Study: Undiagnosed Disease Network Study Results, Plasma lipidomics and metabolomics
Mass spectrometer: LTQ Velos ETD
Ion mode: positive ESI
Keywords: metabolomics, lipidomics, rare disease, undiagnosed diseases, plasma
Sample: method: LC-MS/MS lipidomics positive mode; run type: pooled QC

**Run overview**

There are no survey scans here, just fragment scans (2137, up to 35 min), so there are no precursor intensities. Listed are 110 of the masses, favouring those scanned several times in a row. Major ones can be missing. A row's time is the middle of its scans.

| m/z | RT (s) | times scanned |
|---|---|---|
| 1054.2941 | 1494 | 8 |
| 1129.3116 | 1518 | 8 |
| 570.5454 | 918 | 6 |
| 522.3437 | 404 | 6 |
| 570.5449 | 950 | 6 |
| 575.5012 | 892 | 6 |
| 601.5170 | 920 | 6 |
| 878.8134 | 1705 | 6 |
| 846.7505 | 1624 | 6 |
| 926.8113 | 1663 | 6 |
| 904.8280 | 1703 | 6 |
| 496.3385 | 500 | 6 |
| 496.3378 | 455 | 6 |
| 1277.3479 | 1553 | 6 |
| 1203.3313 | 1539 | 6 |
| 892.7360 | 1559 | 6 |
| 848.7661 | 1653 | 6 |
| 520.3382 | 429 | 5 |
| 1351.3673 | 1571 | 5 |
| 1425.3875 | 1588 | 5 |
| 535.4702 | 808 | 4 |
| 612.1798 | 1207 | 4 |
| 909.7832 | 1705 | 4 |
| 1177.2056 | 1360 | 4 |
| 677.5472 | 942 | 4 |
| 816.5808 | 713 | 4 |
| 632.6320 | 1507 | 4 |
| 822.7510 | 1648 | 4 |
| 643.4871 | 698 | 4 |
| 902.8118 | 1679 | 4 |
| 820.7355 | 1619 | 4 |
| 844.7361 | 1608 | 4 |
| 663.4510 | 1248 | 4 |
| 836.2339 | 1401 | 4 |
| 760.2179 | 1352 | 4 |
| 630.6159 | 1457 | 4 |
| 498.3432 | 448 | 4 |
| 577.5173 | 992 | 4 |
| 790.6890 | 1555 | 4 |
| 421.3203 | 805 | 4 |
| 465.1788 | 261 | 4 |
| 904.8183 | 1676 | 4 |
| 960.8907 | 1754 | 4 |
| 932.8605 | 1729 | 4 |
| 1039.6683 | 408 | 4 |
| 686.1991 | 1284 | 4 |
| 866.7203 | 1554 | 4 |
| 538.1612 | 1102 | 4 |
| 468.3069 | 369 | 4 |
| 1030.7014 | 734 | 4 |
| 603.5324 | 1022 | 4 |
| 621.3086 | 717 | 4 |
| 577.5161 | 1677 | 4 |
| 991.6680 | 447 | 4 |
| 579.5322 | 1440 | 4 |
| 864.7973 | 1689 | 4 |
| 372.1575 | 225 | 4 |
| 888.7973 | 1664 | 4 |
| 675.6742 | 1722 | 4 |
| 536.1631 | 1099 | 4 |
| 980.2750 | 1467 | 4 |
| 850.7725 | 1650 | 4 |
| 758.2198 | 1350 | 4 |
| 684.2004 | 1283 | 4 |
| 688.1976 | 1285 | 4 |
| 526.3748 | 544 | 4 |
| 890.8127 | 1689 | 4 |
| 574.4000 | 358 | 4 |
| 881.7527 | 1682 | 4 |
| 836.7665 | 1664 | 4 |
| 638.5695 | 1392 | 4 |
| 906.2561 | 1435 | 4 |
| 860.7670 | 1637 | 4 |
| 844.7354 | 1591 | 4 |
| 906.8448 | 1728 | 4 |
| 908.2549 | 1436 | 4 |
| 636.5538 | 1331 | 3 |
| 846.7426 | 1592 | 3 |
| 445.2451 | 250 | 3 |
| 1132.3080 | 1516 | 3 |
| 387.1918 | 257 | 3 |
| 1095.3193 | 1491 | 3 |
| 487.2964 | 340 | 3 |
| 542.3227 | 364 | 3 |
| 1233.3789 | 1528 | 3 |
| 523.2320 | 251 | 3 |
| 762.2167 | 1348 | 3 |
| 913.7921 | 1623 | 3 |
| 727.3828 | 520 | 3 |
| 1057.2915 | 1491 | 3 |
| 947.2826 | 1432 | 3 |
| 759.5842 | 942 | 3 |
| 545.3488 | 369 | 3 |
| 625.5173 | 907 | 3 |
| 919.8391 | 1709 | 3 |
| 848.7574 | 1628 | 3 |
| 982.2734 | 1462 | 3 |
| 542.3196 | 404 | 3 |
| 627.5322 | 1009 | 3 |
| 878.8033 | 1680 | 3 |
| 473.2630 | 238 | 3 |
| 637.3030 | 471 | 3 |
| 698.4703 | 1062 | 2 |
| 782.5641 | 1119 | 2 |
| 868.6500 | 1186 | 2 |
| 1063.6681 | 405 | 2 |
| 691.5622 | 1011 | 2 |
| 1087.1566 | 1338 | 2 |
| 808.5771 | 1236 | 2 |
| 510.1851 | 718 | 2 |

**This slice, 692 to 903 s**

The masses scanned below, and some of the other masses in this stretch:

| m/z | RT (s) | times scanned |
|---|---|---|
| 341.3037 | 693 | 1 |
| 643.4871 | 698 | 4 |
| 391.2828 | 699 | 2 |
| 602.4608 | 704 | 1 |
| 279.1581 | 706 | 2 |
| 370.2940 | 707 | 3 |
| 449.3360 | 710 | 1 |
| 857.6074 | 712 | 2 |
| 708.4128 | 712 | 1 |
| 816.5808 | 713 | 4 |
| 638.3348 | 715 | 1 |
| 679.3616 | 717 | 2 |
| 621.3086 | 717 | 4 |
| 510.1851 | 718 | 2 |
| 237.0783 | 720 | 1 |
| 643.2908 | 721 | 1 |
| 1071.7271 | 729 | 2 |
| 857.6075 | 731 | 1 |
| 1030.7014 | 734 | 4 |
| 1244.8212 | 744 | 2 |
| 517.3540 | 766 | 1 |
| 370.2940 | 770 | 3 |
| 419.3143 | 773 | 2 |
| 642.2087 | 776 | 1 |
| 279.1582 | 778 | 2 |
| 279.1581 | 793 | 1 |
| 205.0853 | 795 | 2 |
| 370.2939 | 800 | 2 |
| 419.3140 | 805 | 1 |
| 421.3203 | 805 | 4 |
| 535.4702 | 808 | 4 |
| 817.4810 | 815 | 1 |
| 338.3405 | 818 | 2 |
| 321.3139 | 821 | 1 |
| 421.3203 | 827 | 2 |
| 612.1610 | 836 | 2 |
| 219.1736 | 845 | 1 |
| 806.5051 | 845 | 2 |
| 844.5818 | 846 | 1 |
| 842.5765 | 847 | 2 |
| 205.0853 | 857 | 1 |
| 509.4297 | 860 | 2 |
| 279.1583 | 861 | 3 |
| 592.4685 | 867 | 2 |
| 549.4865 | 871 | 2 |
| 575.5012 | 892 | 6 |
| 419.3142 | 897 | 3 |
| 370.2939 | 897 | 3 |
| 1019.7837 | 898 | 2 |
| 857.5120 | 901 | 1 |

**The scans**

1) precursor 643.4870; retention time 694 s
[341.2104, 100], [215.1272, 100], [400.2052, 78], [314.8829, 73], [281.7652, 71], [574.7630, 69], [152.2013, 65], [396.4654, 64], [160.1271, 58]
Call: Ion formula probably C35H67N2O8+. Another ion of the same compound would help confirm this.

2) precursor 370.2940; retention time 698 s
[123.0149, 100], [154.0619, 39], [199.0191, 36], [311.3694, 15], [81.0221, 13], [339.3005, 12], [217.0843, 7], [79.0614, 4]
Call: Ion formula probably C21H40NO4+. This scan alone may not settle the call.

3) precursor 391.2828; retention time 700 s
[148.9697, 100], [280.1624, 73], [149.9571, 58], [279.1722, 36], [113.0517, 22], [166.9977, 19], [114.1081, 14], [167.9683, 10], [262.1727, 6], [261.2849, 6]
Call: Ion formula probably C24H39O4+. This scan alone may not settle the call. Some main peaks are unassigned, so the spectrum may be mixed.

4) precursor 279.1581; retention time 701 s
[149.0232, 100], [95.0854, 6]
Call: [M+H]+ of C16H22O4; a weak lead is Dibutyl phthalate, CCCCOC(=O)c1ccccc1C(=O)OCCCC or something close to it. Estimated probability 0.51.
Assigned peaks: 149.0232 C8H5O3+ loss of C8H18O; 95.0854 C7H11+ loss of C9H12O4

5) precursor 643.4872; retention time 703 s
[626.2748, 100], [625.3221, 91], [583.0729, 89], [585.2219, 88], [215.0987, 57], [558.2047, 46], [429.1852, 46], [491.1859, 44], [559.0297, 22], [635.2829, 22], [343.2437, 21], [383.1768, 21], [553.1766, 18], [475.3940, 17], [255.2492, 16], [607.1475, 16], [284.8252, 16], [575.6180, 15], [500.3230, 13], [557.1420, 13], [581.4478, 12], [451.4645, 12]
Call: Ion formula probably C35H67N2O8+. Another ion of the same compound would help confirm this.

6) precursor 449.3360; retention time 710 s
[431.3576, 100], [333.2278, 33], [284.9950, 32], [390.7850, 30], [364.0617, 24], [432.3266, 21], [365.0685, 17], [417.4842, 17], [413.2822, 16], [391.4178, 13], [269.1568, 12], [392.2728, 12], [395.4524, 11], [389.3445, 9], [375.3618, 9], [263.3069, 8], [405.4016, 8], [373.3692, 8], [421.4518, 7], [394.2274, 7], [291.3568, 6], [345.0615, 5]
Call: Ion formula probably C26H45N2O4+. This scan alone may not settle the call. Some main peaks are unassigned, so the spectrum may be mixed.

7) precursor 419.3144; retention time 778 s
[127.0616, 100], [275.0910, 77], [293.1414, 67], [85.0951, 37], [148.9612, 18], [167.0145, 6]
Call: Ion formula probably C26H43O4+. This scan alone may not settle the call. Some main peaks are unassigned, so the spectrum may be mixed.

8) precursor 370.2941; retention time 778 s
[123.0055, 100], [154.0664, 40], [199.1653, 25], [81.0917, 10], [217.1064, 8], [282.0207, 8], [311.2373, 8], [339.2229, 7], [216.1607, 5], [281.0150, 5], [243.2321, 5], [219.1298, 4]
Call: Ion formula probably C21H40NO4+. This scan alone may not settle the call. Some main peaks are unassigned, so the spectrum may be mixed.

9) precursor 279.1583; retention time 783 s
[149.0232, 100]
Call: Ion C16H23O4+, likely [M+H]+ of C16H22O4; structure open. Estimated probability 0.77.
Ranked candidates for C16H22O4 [M+H]+: Dibutyl phthalate, CCCCOC(=O)c1ccccc1C(=O)OCCCC, p=0.27; Diisobutyl phthalate, CC(C)COC(=O)c1ccccc1C(=O)OCC(C)C, p=0.07; Octyl hydrogen phthalate, CCCCCCCCOC(=O)c1ccccc1C(=O)O, p=0.06; none of these, p=0.60
Assigned peaks: 149.0232 C8H5O3+ loss of C8H18O

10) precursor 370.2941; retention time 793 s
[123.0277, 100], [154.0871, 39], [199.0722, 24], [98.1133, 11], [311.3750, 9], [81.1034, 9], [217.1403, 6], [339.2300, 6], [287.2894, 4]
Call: Ion formula probably C21H40NO4+. This scan alone may not settle the call. Some main peaks are unassigned, so the spectrum may be mixed.

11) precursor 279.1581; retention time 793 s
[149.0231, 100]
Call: Ion C16H23O4+, likely [M+H]+ of C16H22O4; structure open. Estimated probability 0.96. Class: Benzene and substituted derivatives.
Assigned peaks: 149.0231 C8H5O3+ loss of C8H18O

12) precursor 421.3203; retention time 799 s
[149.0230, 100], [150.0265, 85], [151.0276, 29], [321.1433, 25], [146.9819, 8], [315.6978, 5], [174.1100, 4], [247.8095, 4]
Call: Ion formula probably C26H43O4+. What was isolated is the M+2 isotope of that ion.

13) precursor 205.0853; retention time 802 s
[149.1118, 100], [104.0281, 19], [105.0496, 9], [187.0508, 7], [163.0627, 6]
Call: Ion formula probably C12H13O3+. This scan alone may not settle the call. Some main peaks are unassigned, so the spectrum may be mixed.

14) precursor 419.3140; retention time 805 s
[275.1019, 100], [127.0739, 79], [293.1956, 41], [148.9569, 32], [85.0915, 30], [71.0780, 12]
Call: The ion is C26H43O4+. This scan alone may not settle the call. Some main peaks are unassigned, so the spectrum may be mixed.

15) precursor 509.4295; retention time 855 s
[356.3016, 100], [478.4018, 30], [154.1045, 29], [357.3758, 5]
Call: Candidate ion formulas, none certain: C30H57N2O4+, score 0.12. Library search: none.

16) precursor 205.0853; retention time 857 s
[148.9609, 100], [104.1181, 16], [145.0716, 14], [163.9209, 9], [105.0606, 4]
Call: Reads as inorganic or metal-containing ion. This scan alone may not settle the call. Estimated probability 0.78.

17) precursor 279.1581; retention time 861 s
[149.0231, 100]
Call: Ion C16H23O4+, likely [M+H]+ of C16H22O4; structure open. Estimated probability 0.77.
Ranked candidates for C16H22O4 [M+H]+: Dibutyl phthalate, CCCCOC(=O)c1ccccc1C(=O)OCCCC, p=0.27; Diisobutyl phthalate, CC(C)COC(=O)c1ccccc1C(=O)OCC(C)C, p=0.08; Octyl hydrogen phthalate, CCCCCCCCOC(=O)c1ccccc1C(=O)O, p=0.07; none of these, p=0.58
Assigned peaks: 149.0231 C8H5O3+ loss of C8H18O

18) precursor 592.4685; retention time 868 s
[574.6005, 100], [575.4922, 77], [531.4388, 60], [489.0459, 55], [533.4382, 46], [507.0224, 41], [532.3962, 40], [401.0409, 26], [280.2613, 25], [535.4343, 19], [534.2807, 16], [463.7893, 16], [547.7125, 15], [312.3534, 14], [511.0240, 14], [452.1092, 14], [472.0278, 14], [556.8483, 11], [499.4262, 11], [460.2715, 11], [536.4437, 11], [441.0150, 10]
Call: The ion is C32H67NO6P+. This scan alone may not settle the call.

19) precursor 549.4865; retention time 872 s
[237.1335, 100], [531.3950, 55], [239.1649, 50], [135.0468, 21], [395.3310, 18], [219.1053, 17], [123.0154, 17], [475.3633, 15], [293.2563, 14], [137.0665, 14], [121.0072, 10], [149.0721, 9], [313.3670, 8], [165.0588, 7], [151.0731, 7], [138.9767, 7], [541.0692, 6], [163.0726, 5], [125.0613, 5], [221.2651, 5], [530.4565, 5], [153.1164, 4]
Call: The ion is C35H65O4+. This scan alone may not settle the call. Some main peaks are unassigned, so the spectrum may be mixed.

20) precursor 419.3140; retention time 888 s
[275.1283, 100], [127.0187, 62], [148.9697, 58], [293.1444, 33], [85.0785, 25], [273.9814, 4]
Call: The ion is C26H43O4+. This scan alone may not settle the call. Some main peaks are unassigned, so the spectrum may be mixed.

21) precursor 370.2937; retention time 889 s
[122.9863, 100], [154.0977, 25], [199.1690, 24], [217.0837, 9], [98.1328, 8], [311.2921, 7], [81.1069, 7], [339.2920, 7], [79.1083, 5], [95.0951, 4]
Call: Ion formula probably C21H40NO4+.

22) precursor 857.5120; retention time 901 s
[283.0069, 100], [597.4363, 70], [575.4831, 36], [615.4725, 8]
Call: A weak lead: PI 34:2, C43H79O13P, [M+Na]+. This scan alone may not settle the call. Estimated probability 0.65.
Assigned peaks: 597.4363 C34H61O8+; 575.4831 C40H63O2+

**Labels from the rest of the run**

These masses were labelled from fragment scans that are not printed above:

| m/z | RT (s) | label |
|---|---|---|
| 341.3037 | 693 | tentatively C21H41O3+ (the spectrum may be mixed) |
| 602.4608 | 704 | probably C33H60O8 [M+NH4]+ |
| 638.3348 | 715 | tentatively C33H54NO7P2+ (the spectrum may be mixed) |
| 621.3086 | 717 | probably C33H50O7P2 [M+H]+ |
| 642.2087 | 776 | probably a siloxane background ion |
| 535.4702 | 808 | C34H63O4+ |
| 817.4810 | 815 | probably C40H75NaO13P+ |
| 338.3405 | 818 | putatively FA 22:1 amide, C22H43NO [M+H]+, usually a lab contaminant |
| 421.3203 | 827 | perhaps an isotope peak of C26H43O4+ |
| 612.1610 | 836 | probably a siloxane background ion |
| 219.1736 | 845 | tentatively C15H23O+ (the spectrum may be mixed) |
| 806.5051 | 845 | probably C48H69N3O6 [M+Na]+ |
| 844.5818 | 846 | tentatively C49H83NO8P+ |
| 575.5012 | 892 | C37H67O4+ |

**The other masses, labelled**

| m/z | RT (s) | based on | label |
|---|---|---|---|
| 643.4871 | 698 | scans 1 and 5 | tentatively C35H67N2O8+ |
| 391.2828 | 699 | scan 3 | tentatively C24H39O4+ (the spectrum may be mixed) |
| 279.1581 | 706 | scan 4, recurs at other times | tentatively Dibutyl phthalate or an isomer, C16H22O4 [M+H]+, usually a lab contaminant (perhaps background, or a peak's tail) |
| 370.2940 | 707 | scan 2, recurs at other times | tentatively C21H40NO4+ (perhaps background, or a peak's tail) |
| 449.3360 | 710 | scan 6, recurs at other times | tentatively C26H45N2O4+ (the spectrum may be mixed) (perhaps background, or a peak's tail) |
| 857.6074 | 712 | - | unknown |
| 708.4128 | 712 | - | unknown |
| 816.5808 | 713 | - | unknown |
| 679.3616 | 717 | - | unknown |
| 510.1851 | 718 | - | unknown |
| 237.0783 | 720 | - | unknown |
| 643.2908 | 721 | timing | probably [M+Na]+ of the molecule that gives 621.3086 (C33H50O7P2) |
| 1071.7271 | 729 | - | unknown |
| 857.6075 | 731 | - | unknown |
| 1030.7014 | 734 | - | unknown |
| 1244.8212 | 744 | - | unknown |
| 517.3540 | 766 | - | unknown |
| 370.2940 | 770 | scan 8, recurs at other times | tentatively C21H40NO4+ (the spectrum may be mixed) (perhaps background, or a peak's tail) |
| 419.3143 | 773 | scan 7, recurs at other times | tentatively C26H43O4+ (the spectrum may be mixed) (perhaps background, or a peak's tail) |
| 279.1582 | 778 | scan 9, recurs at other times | probably C16H22O4 [M+H]+ (perhaps background, or a peak's tail) |
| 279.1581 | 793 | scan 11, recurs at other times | probably C16H22O4 [M+H]+ (perhaps background, or a peak's tail) |
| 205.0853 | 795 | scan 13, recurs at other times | tentatively C12H13O3+ (the spectrum may be mixed) (perhaps background, or a peak's tail) |
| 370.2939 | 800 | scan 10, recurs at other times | tentatively C21H40NO4+ (the spectrum may be mixed) (perhaps background, or a peak's tail) |
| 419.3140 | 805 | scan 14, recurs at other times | probably C26H43O4+ (the spectrum may be mixed) (perhaps background, or a peak's tail) |
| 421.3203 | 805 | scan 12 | perhaps an isotope peak of C26H43O4+ |
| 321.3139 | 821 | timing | probably [M+H-NH3]+ of the molecule that gives 338.3405 (putatively FA 22:1 amide), usually a lab contaminant |
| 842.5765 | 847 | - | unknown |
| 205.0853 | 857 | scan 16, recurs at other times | probably an inorganic or metal-containing ion (perhaps background, or a peak's tail) |
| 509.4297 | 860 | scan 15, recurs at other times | unknown (perhaps background, or a peak's tail) |
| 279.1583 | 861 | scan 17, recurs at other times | probably C16H22O4 [M+H]+ (perhaps background, or a peak's tail) |
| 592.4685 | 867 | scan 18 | probably C32H67NO6P+ |
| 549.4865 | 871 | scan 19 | probably C35H65O4+ (the spectrum may be mixed) |
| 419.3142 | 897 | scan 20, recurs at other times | probably C26H43O4+ (the spectrum may be mixed) (perhaps background, or a peak's tail) |
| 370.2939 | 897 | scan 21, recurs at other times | tentatively C21H40NO4+ (perhaps background, or a peak's tail) |
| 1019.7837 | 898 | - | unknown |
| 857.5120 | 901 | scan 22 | tentatively PI 34:2, C43H79O13P [M+Na]+ |

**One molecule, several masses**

- At 717 s, 2 masses probably come from one molecule, C33H50O7P2: 621.3086 [M+H]+ and 643.2908 [M+Na]+.
- At 818 s, 2 masses probably come from one molecule, putatively FA 22:1 amide (C22H43NO), usually a lab contaminant: 338.3405 [M+H]+ and 321.3139 [M+H-NH3]+.